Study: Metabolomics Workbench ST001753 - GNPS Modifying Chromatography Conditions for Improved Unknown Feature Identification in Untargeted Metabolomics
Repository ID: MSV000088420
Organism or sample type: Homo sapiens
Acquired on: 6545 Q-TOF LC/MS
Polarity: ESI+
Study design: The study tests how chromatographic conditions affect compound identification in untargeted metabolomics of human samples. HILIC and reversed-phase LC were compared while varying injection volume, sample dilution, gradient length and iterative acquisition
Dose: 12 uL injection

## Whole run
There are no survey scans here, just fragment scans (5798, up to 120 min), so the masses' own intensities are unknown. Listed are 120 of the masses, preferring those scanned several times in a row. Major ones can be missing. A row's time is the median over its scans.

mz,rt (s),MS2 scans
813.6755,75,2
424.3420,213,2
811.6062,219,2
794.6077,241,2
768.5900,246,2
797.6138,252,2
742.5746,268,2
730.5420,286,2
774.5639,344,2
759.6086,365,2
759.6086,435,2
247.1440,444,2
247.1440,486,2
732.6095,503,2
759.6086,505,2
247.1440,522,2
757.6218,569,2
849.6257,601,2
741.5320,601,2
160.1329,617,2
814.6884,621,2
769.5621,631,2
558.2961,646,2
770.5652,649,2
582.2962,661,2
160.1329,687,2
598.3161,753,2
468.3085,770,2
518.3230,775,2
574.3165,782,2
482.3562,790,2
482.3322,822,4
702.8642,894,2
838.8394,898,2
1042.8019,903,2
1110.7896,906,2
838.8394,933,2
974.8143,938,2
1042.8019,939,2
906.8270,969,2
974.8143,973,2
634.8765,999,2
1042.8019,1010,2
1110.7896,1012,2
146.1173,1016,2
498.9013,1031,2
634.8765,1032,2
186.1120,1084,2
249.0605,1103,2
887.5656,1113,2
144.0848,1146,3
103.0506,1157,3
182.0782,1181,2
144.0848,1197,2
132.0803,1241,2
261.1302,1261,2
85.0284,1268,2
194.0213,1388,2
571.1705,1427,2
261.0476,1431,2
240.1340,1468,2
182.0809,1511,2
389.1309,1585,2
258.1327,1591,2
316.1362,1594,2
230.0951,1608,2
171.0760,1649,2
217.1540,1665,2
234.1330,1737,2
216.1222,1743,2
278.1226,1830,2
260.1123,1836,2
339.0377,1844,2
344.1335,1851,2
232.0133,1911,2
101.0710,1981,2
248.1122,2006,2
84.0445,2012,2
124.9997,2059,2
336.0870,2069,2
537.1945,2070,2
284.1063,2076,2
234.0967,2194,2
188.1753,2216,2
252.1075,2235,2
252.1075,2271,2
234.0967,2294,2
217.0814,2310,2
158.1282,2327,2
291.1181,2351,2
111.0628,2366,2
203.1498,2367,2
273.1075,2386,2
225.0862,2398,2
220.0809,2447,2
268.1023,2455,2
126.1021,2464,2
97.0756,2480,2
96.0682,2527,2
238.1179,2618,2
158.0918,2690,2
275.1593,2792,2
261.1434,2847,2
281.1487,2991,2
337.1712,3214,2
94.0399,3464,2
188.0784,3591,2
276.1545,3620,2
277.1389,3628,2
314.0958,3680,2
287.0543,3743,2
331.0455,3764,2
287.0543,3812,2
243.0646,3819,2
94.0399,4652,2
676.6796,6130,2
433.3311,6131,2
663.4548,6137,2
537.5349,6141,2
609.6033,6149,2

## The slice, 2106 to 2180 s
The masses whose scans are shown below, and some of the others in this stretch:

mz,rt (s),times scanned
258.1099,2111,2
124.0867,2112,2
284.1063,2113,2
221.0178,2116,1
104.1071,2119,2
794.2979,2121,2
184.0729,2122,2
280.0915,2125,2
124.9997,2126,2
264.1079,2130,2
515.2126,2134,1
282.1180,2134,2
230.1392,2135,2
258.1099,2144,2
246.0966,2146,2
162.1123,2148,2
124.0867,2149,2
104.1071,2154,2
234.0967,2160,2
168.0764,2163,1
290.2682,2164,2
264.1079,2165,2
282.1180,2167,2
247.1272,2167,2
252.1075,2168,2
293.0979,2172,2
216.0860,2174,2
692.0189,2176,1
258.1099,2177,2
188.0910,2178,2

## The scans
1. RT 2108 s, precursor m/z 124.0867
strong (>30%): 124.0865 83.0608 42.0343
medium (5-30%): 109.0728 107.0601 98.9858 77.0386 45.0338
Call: Composition C6H10N3+; not identified further.
Peak assignments:
- 42.0343 C2H4N+
- 83.0608 C4H7N2+
- 107.0601 C6H7N2+
- 124.0865 C6H10N3+ precursor

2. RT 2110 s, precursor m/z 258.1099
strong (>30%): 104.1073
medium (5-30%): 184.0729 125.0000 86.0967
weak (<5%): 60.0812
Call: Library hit: Glycero-3-phosphocholine; C8H20NO6P; [M+H]+; C[N+](C)(C)CCOP(=O)([O-])OCC(O)CO. Compound class: Glycerophospholipids.
Peak assignments:
- 60.0812 C3H10N+
- 86.0967 C5H12N+
- 104.1073 C5H14NO+
- 125.0000 C2H6O4P+
- 184.0729 C5H15NO4P+

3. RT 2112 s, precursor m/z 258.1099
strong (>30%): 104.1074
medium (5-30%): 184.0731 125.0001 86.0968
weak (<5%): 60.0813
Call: Putatively Glycero-3-phosphocholine (C8H20NO6P, [M+H]+): C[N+](C)(C)CCOP(=O)([O-])OCC(O)CO. Compound class: Lipids and lipid-like molecules / Glycerophospholipids.
Peak assignments:
- 60.0813 C3H10N+
- 86.0968 C5H12N+
- 104.1074 C5H14NO+
- 125.0001 C2H6O4P+
- 184.0731 C5H15NO4P+

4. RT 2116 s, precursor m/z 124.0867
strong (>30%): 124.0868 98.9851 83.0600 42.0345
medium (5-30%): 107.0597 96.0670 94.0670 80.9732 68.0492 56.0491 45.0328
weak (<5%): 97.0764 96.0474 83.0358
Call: Composition C6H10N3+; not identified further.
Peak assignments:
- 42.0345 C2H4N+
- 56.0491 C3H6N+
- 68.0492 C4H6N+
- 83.0600 C4H7N2+
- 97.0764 C5H9N2+
- 107.0597 C6H7N2+
- 124.0868 C6H10N3+ precursor

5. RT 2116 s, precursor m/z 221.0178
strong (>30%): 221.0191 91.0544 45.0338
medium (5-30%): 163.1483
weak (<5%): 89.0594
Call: Unknown.

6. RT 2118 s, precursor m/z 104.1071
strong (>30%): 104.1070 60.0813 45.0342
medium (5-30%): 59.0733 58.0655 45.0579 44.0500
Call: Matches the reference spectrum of Choline. Formula C5H14NO, ion [M]+, structure C[N+](C)(C)CCO. Belongs to Organic nitrogen compounds / Organonitrogen compounds.
Peak assignments:
- 44.0500 C2H6N+
- 45.0342 C2H5O+
- 58.0655 C3H8N+ dimethyliminium
- 60.0813 C3H10N+ protonated trimethylamine
- 104.1070 C5H14NO+ precursor

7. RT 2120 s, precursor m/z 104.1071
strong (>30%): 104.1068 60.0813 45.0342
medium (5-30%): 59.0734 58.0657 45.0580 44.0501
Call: [M]+, C5H14NO, C[N+](C)(C)CCO, Choline [level 2]. Compound class: Organonitrogen compounds.
Peak assignments:
- 44.0501 C2H6N+
- 45.0342 C2H5O+
- 58.0657 C3H8N+ dimethyliminium
- 60.0813 C3H10N+ protonated trimethylamine
- 104.1068 C5H14NO+ precursor

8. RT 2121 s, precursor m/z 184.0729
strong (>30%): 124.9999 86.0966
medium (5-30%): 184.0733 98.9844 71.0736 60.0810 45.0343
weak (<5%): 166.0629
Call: Composition C5H15NO4P+; not identified further.
Peak assignments:
- 45.0343 C2H5O+
- 60.0810 C3H10N+
- 86.0966 C5H12N+
- 98.9844 H4O4P+
- 124.9999 C2H6O4P+
- 166.0629 C5H13NO3P+
- 184.0733 C5H15NO4P+ precursor

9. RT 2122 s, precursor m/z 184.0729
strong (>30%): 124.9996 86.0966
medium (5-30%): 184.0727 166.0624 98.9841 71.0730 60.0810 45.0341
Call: Composition C5H15NO4P+; not identified further.
Peak assignments:
- 45.0341 C2H5O+
- 60.0810 C3H10N+
- 86.0966 C5H12N+
- 98.9841 H4O4P+
- 124.9996 C2H6O4P+
- 166.0624 C5H13NO3P+
- 184.0727 C5H15NO4P+ precursor

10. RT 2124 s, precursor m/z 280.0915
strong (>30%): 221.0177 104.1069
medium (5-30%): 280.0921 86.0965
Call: C8H20NO6P, seen as [M+Na]+; assigned to Glycero-3-phosphocholine, C[N+](C)(C)CCOP(=O)([O-])OCC(O)CO. Likely class: Glycerophospholipids.
Ranked candidates for C8H20NO6P [M+Na]+:
- Glycero-3-phosphocholine, C[N+](C)(C)CCOP(=O)([O-])OCC(O)CO (0.98)
- other (0.02)
Peak assignments:
- 86.0965 C5H12N+
- 104.1069 C5H14NO+ choline
- 221.0177 C5H11NaO6P+ from *CCOP(=O)([O-])OCC(O)CO
- 280.0921 C8H20NNaO6P+ precursor

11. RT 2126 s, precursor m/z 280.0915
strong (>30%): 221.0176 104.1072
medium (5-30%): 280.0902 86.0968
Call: C8H20NO6P, seen as [M+Na]+. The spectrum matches Glycero-3-phosphocholine, C[N+](C)(C)CCOP(=O)([O-])OCC(O)CO (MSI level 2). Compound class: Lipids and lipid-like molecules / Glycerophospholipids.
Peak assignments:
- 86.0968 C5H12N+
- 104.1072 C5H14NO+ choline
- 221.0176 C5H11NaO6P+ from *CCOP(=O)([O-])OCC(O)CO
- 280.0902 C8H20NNaO6P+ precursor

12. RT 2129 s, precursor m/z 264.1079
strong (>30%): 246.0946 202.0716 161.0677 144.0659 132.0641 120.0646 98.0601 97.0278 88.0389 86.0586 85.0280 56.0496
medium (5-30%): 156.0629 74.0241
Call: Composition C10H18NO7+; not identified further.
Peak assignments:
- 56.0496 C3H6N+
- 74.0241 C2H4NO2+
- 85.0280 C4H5O2+
- 88.0389 C3H6NO2+
- 97.0278 C5H5O2+
- 98.0601 C5H8NO+
- 120.0646 C4H10NO3+
- 144.0659 C6H10NO3+
- 202.0716 C8H12NO5+

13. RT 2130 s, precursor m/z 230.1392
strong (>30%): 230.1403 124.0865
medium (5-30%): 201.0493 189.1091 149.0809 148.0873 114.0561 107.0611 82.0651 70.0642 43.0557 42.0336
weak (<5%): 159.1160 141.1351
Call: Composition C12H16N5+; not identified further. Likely class: Diazines.
Peak assignments:
- 42.0336 C2H4N+
- 70.0642 C4H8N+
- 82.0651 C5H8N+
- 107.0611 C6H7N2+
- 124.0865 C6H10N3+
- 148.0873 C8H10N3+
- 230.1403 C12H16N5+ precursor

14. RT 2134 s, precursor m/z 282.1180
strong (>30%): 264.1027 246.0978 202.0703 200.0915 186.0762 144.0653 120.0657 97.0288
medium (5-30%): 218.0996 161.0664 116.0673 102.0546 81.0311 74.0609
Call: Likely formula C10H19NO8 ([M+H]+, ion C10H20NO8+).
Ranked candidates for C10H19NO8 [M+H]+:
- CC(O)C(NCC1(O)OCC(O)C(O)C1O)C(=O)O (0.09)
- CC(O)C(NCC(=O)C(O)C(O)C(O)CO)C(=O)O (0.06)
- CC(O)C(NC(C=O)C(O)C(O)C(O)CO)C(=O)O (in silico) (0.06)
- N-(1-Deoxy-1-fructosyl)threonine, CC(O)C(NCC1(O)OC(CO)C(O)C1O)C(=O)O (0.04)
- other (0.75)
Peak assignments:
- 74.0609 C3H8NO+
- 97.0288 C5H5O2+
- 102.0546 C4H8NO2+
- 120.0657 C4H10NO3+
- 144.0653 C6H10NO3+
- 186.0762 C8H12NO4+
- 200.0915 C9H14NO4+
- 202.0703 C8H12NO5+
- 246.0978 C10H16NO6+

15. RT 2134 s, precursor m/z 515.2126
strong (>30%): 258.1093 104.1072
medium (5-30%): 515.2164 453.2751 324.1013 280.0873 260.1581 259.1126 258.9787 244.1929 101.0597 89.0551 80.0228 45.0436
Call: [2M+H]+ of C8H20NO6P; best candidate, uncertain: Glycero-3-phosphocholine, C[N+](C)(C)CCOP(=O)([O-])OCC(O)CO. This ion alone may not settle the call.
Peak assignments:
- 101.0597 C5H9O2+
- 104.1072 C5H14NO+
- 258.1093 C8H21NO6P+
- 280.0873 C10H20NO4P2+
- 515.2164 C16H41N2O12P2+ precursor

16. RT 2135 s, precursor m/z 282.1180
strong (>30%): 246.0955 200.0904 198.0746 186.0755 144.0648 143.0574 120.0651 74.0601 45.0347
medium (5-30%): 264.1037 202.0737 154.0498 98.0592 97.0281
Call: Likely formula C10H19NO8 ([M+H]+, ion C10H20NO8+).
Ranked candidates for C10H19NO8 [M+H]+:
- CC(O)C(NCC1(O)OCC(O)C(O)C1O)C(=O)O (0.09)
- CC(O)C(NCC(=O)C(O)C(O)C(O)CO)C(=O)O (0.06)
- CC(O)C(NC(C=O)C(O)C(O)C(O)CO)C(=O)O (in silico) (0.06)
- N-(1-Deoxy-1-fructosyl)threonine, CC(O)C(NCC1(O)OC(CO)C(O)C1O)C(=O)O (0.04)
- other (0.75)
Peak assignments:
- 74.0601 C3H8NO+
- 97.0281 C5H5O2+
- 98.0592 C5H8NO+
- 120.0651 C4H10NO3+
- 144.0648 C6H10NO3+
- 154.0498 C7H8NO3+
- 186.0755 C8H12NO4+
- 198.0746 C9H12NO4+
- 200.0904 C9H14NO4+
- 246.0955 C10H16NO6+

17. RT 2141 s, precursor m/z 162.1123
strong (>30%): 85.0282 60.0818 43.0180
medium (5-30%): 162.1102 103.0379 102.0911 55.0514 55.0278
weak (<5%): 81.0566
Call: Composition C7H16NO3+; not identified further. Likely class: Organonitrogen compounds.
Peak assignments:
- 43.0180 C2H3O+
- 85.0282 C4H5O2+
- 102.0911 C5H12NO+
- 103.0379 C4H7O3+

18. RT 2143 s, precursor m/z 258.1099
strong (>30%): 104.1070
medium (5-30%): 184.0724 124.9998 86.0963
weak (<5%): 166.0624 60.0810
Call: Glycero-3-phosphocholine, C8H20NO6P, [M+H]+, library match (level 2). SMILES C[N+](C)(C)CCOP(=O)([O-])OCC(O)CO. Belongs to Glycerophospholipids.
Peak assignments:
- 60.0810 C3H10N+
- 86.0963 C5H12N+
- 104.1070 C5H14NO+
- 124.9998 C2H6O4P+
- 166.0624 C5H13NO3P+
- 184.0724 C5H15NO4P+

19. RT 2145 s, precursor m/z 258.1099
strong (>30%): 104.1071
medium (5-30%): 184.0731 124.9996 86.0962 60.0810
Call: Putatively Glycero-3-phosphocholine (C8H20NO6P, [M+H]+): OC(CO)COP(=O)([O-])OCC[N+](C)(C)C. Belongs to Lipids and lipid-like molecules > Glycerophospholipids.
Peak assignments:
- 60.0810 C3H10N+
- 86.0962 C5H12N+
- 104.1071 C5H14NO+
- 124.9996 C2H6O4P+
- 184.0731 C5H15NO4P+

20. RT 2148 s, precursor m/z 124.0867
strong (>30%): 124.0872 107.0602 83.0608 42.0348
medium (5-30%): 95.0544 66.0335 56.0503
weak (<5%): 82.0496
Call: Composition C6H10N3+; not identified further.
Peak assignments:
- 42.0348 C2H4N+
- 56.0503 C3H6N+
- 66.0335 C4H4N+
- 83.0608 C4H7N2+
- 107.0602 C6H7N2+
- 124.0872 C6H10N3+ precursor

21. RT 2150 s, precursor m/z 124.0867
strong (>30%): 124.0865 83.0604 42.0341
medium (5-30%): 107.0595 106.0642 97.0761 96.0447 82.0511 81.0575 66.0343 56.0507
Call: Composition C6H10N3+; not identified further.
Peak assignments:
- 42.0341 C2H4N+
- 66.0343 C4H4N+
- 83.0604 C4H7N2+
- 97.0761 C5H9N2+
- 107.0595 C6H7N2+
- 124.0865 C6H10N3+ precursor

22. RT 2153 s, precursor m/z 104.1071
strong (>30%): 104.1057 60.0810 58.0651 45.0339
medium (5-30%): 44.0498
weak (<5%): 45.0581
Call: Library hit: Choline; C5H14NO; [M]+; C[N+](C)(C)CCO. (Organic nitrogen compounds / Organonitrogen compounds).
Peak assignments:
- 44.0498 C2H6N+
- 45.0339 C2H5O+
- 58.0651 C3H8N+ dimethyliminium
- 60.0810 C3H10N+ protonated trimethylamine
- 104.1057 C5H14NO+ precursor

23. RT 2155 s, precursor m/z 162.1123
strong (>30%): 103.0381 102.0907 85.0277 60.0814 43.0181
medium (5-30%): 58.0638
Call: Composition C7H16NO3+; not identified further. Likely class: Organonitrogen compounds.
Peak assignments:
- 43.0181 C2H3O+
- 60.0814 C3H10N+
- 85.0277 C4H5O2+
- 102.0907 C5H12NO+
- 103.0381 C4H7O3+

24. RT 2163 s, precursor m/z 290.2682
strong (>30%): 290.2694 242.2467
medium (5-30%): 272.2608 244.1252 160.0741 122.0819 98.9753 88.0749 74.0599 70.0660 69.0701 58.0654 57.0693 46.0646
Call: Composition C16H36NO3+; not identified further.
Peak assignments:
- 46.0646 C2H8N+
- 57.0693 C4H9+
- 58.0654 C3H8N+
- 69.0701 C5H9+
- 70.0660 C4H8N+
- 74.0599 C3H8NO+
- 88.0749 C4H10NO+
- 122.0819 C4H12NO3+
- 242.2467 C15H32NO+
- 290.2694 C16H36NO3+ precursor

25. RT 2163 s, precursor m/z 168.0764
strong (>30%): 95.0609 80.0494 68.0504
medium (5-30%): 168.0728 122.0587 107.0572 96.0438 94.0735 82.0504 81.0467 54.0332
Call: [M+H]+ of C7H9N3O2; best candidate, uncertain: Spinacine, O=C(O)C1Cc2[nH]cnc2CN1. Likely class: Carboxylic acids and derivatives.
Ranked candidates for C7H9N3O2 [M+H]+:
- Spinacine, O=C(O)C1Cc2[nH]cnc2CN1 (0.53)
- 2-amino-3-pyrazin-2-ylpropanoic acid, NC(Cc1cnccn1)C(=O)O (0.04)
- 2-amino-3-pyridazin-4-ylpropanoic acid, NC(Cc1ccnnc1)C(=O)O (0.03)
- other (0.40)
Peak assignments:
- 54.0332 C3H4N+
- 68.0504 C4H6N+
- 80.0494 C5H6N+
- 95.0609 C5H7N2+
- 96.0438 C5H6NO+

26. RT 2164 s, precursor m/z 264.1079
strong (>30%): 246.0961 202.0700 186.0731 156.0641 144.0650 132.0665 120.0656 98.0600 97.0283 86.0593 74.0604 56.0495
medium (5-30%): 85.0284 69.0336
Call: Tentative composition C10H18NO7+.
Peak assignments:
- 56.0495 C3H6N+
- 69.0336 C4H5O+
- 74.0604 C3H8NO+
- 85.0284 C4H5O2+
- 86.0593 C4H8NO+
- 97.0283 C5H5O2+
- 98.0600 C5H8NO+
- 120.0656 C4H10NO3+
- 144.0650 C6H10NO3+
- 202.0700 C8H12NO5+
- 246.0961 C10H16NO6+

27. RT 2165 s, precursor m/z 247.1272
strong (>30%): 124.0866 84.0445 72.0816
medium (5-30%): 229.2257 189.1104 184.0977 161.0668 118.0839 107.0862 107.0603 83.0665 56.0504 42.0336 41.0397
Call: Likely formula C10H18N2O5 ([M+H]+, ion C10H19N2O5+). Likely class: Carboxylic acids and derivatives.
Ranked candidates for C10H18N2O5 [M+H]+:
- gamma-glutamylvaline, CC(C)C(NC(=O)CCC(N)C(=O)O)C(=O)O (0.46)
- 2-amino-5-[[(1S)-1-carboxybutyl]amino]-5-oxopentanoic acid, CCCC(NC(=O)CCC(N)C(=O)O)C(=O)O (0.08)
- H-glu-val-oh, CC(C)C(NC(=O)C(N)CCC(=O)O)C(=O)O (0.04)
- other (0.42)
Peak assignments:
- 42.0336 C2H4N+
- 56.0504 C3H6N+
- 72.0816 C4H10N+
- 84.0445 C4H6NO+
- 107.0603 C6H7N2+
- 107.0862 C8H11+
- 184.0977 C9H14NO3+

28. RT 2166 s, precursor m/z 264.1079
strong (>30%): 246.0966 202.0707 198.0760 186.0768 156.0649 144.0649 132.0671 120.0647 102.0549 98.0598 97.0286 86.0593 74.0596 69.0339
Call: Composition C10H18NO7+; not identified further.
Peak assignments:
- 69.0339 C4H5O+
- 74.0596 C3H8NO+
- 86.0593 C4H8NO+
- 97.0286 C5H5O2+
- 98.0598 C5H8NO+
- 102.0549 C4H8NO2+
- 120.0647 C4H10NO3+
- 144.0649 C6H10NO3+
- 156.0649 C7H10NO3+
- 186.0768 C8H12NO4+
- 198.0760 C9H12NO4+
- 202.0707 C8H12NO5+
- 246.0966 C10H16NO6+

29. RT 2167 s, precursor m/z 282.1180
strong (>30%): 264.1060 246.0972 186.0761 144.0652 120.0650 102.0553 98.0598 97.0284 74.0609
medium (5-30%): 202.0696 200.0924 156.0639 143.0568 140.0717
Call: Likely formula C10H19NO8 ([M+H]+, ion C10H20NO8+).
Ranked candidates for C10H19NO8 [M+H]+:
- CC(O)C(NCC1(O)OCC(O)C(O)C1O)C(=O)O (0.09)
- CC(O)C(NCC(=O)C(O)C(O)C(O)CO)C(=O)O (0.06)
- CC(O)C(NC(C=O)C(O)C(O)C(O)CO)C(=O)O (in silico) (0.06)
- N-(1-Deoxy-1-fructosyl)threonine, CC(O)C(NCC1(O)OC(CO)C(O)C1O)C(=O)O (0.04)
- other (0.75)
Peak assignments:
- 74.0609 C3H8NO+
- 97.0284 C5H5O2+
- 98.0598 C5H8NO+
- 102.0553 C4H8NO2+
- 120.0650 C4H10NO3+
- 144.0652 C6H10NO3+
- 186.0761 C8H12NO4+
- 200.0924 C9H14NO4+
- 202.0696 C8H12NO5+
- 246.0972 C10H16NO6+
- 264.1060 C10H18NO7+

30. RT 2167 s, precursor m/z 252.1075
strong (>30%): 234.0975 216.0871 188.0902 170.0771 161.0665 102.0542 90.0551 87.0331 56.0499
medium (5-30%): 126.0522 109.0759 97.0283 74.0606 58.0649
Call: Likely formula C9H17NO7 ([M+H]+, ion C9H18NO7+). Likely class: Carboxylic acids and derivatives.
Ranked candidates for C9H17NO7 [M+H]+:
- N-(1-Deoxy-1-fructosyl)alanine, CC(NCC1(O)OC(CO)C(O)C1O)C(=O)O (0.17)
- N-(1-deoxy-fructopyranos-1-yl)-alanine betaine, CC(NCC1(O)OCC(O)C(O)C1O)C(=O)O (0.11)
- CC(NCC(=O)C(O)C(O)C(O)CO)C(=O)O (0.06)
- CC(NC(C=O)C(O)C(O)C(O)CO)C(=O)O (0.04)
- CC(NC1(CO)OCC(O)C(O)C1O)C(=O)O (0.04)
- other (0.58)
Peak assignments:
- 56.0499 C3H6N+
- 58.0649 C3H8N+
- 74.0606 C3H8NO+
- 90.0551 C3H8NO2+
- 97.0283 C5H5O2+
- 102.0542 C4H8NO2+
- 216.0871 C9H14NO5+
- 234.0975 C9H16NO6+

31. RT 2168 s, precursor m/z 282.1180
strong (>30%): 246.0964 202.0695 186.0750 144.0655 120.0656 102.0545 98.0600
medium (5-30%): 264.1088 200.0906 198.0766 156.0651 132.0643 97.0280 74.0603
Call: Likely formula C10H19NO8 ([M+H]+, ion C10H20NO8+).
Ranked candidates for C10H19NO8 [M+H]+:
- CC(O)C(NCC1(O)OCC(O)C(O)C1O)C(=O)O (0.09)
- CC(O)C(NCC(=O)C(O)C(O)C(O)CO)C(=O)O (0.06)
- CC(O)C(NC(C=O)C(O)C(O)C(O)CO)C(=O)O (in silico) (0.06)
- N-(1-Deoxy-1-fructosyl)threonine, CC(O)C(NCC1(O)OC(CO)C(O)C1O)C(=O)O (0.04)
- other (0.75)
Peak assignments:
- 74.0603 C3H8NO+
- 97.0280 C5H5O2+
- 98.0600 C5H8NO+
- 102.0545 C4H8NO2+
- 120.0656 C4H10NO3+
- 144.0655 C6H10NO3+
- 156.0651 C7H10NO3+
- 186.0750 C8H12NO4+
- 198.0766 C9H12NO4+
- 200.0906 C9H14NO4+
- 202.0695 C8H12NO5+
- 246.0964 C10H16NO6+
- 264.1088 C10H18NO7+

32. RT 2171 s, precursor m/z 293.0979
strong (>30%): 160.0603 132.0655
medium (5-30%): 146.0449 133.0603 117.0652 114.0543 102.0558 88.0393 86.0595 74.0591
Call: [M+H]+ of EDTA (C10H16N2O8); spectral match. C(C(=O)O)N(CCN(CC(=O)O)CC(=O)O)CC(=O)O. (Organic acids and derivatives / Carboxylic acids and derivatives).
Peak assignments:
- 74.0591 C3H8NO+
- 86.0595 C4H8NO+
- 88.0393 C3H6NO2+
- 102.0558 C4H8NO2+
- 114.0543 C5H8NO2+
- 132.0655 C5H10NO3+
- 160.0603 C6H10NO4+ from *CCN(CC(=O)O)CC(=O)O

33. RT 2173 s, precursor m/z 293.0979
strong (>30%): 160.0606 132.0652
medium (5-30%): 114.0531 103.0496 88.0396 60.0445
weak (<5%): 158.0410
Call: C10H16N2O8, seen as [M+H]+. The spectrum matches EDTA, O=C(O)CN(CCN(CC(=O)O)CC(=O)O)CC(=O)O (MSI level 2). Compound class: Organic acids and derivatives > Carboxylic acids and derivatives.
Peak assignments:
- 60.0445 C2H6NO+
- 88.0396 C3H6NO2+
- 132.0652 C5H10NO3+
- 160.0606 C6H10NO4+ from *CCN(CC(=O)O)CC(=O)O

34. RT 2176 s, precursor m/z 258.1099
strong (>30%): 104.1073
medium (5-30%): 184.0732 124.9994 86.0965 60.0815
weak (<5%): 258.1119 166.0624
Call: [M+H]+, C8H20NO6P, C[N+](C)(C)CCOP(=O)([O-])OCC(O)CO, Glycero-3-phosphocholine [level 2] A positional isomer or stereoisomer could give the same spectrum. Belongs to Lipids and lipid-like molecules / Glycerophospholipids.
Peak assignments:
- 60.0815 C3H10N+
- 86.0965 C5H12N+
- 104.1073 C5H14NO+
- 124.9994 C2H6O4P+
- 166.0624 C5H13NO3P+
- 184.0732 C5H15NO4P+
- 258.1119 C8H21NO6P+ precursor

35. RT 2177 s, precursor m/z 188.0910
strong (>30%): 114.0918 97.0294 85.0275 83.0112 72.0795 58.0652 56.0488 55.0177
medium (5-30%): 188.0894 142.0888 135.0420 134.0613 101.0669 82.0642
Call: Likely formula C8H13NO4 ([M+H]+, ion C8H14NO4+).
Ranked candidates for C8H13NO4 [M+H]+:
- 6-acetamido-2-oxohexanoic acid, CC(=O)NCCCCC(=O)C(=O)O (0.21)
- 2-(2,8-dioxa-5-azaspiro[3.5]nonan-7-yl)acetic acid, O=C(O)CC1CNC2(COC2)CO1 (0.05)
- COC(=O)C1C[N+](C)([O-])CCC1=O (in silico) (0.04)
- other (0.70)
Peak assignments:
- 55.0177 C3H3O+
- 56.0488 C3H6N+
- 58.0652 C3H8N+
- 82.0642 C5H8N+
- 85.0275 C4H5O2+
- 97.0294 C5H5O2+
- 114.0918 C6H12NO+
- 188.0894 C8H14NO4+ precursor

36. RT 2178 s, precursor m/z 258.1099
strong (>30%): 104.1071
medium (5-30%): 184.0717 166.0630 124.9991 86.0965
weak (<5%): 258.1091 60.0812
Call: [M+H]+, C8H20NO6P, C[N+](C)(C)CCOP(=O)([O-])OCC(O)CO, Glycero-3-phosphocholine [level 2]. Belongs to Glycerophospholipids.
Peak assignments:
- 60.0812 C3H10N+
- 86.0965 C5H12N+
- 104.1071 C5H14NO+
- 124.9991 C2H6O4P+
- 166.0630 C5H13NO3P+
- 258.1091 C8H21NO6P+ precursor

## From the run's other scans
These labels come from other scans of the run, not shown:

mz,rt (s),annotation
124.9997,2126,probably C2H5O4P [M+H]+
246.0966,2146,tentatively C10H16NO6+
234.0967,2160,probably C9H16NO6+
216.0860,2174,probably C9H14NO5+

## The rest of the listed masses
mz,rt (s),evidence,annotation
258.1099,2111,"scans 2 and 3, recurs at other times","putatively Glycero-3-phosphocholine, C8H20NO6P [M+H]+ (perhaps background, or a peak's tail)"
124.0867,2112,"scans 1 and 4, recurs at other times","C6H10N3+ (perhaps background, or a peak's tail)"
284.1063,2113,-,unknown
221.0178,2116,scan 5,unknown
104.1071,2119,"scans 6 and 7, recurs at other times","putatively Choline, C5H14NO [M]+ (perhaps background, or a peak's tail)"
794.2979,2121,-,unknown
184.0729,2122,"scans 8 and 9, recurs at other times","C5H15NO4P+ (perhaps background, or a peak's tail)"
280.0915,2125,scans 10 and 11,"Glycero-3-phosphocholine, C8H20NO6P [M+Na]+"
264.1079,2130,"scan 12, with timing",probably [M+H-H2O]+ of the molecule that gives 282.1180 (C10H19NO8)
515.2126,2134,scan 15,"tentatively Glycero-3-phosphocholine, C8H20NO6P [2M+H]+"
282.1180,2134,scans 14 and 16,probably C10H19NO8 [M+H]+
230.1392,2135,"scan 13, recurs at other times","C12H16N5+ (perhaps background, or a peak's tail)"
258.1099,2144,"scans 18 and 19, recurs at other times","putatively Glycero-3-phosphocholine, C8H20NO6P [M+H]+ (perhaps background, or a peak's tail)"
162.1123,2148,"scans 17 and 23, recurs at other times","C7H16NO3+ (perhaps background, or a peak's tail)"
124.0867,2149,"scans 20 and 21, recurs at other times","C6H10N3+ (perhaps background, or a peak's tail)"
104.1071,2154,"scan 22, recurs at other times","putatively Choline, C5H14NO [M]+ (perhaps background, or a peak's tail)"
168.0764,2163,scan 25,"tentatively Spinacine, C7H9N3O2 [M+H]+"
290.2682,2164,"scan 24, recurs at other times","C16H36NO3+ (perhaps background, or a peak's tail)"
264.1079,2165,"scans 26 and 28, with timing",probably [M+H-H2O]+ of the molecule that gives 282.1180 (C10H19NO8)
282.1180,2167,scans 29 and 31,probably C10H19NO8 [M+H]+
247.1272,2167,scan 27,probably C10H18N2O5 [M+H]+
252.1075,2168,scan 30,probably C9H17NO7 [M+H]+
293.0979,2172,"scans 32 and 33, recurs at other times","putatively EDTA, C10H16N2O8 [M+H]+, usually a lab contaminant (perhaps background, or a peak's tail)"
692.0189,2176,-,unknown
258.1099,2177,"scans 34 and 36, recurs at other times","putatively Glycero-3-phosphocholine, C8H20NO6P [M+H]+ (perhaps background, or a peak's tail)"
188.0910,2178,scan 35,probably C8H13NO4 [M+H]+

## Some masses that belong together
- At 2134 s, 2 masses probably come from one molecule, C10H19NO8: 282.1180 [M+H]+ and 264.1079 [M+H-H2O]+.
- At 2167 s, 2 masses probably come from one molecule, C10H19NO8: 282.1180 [M+H]+ and 264.1079 [M+H-H2O]+.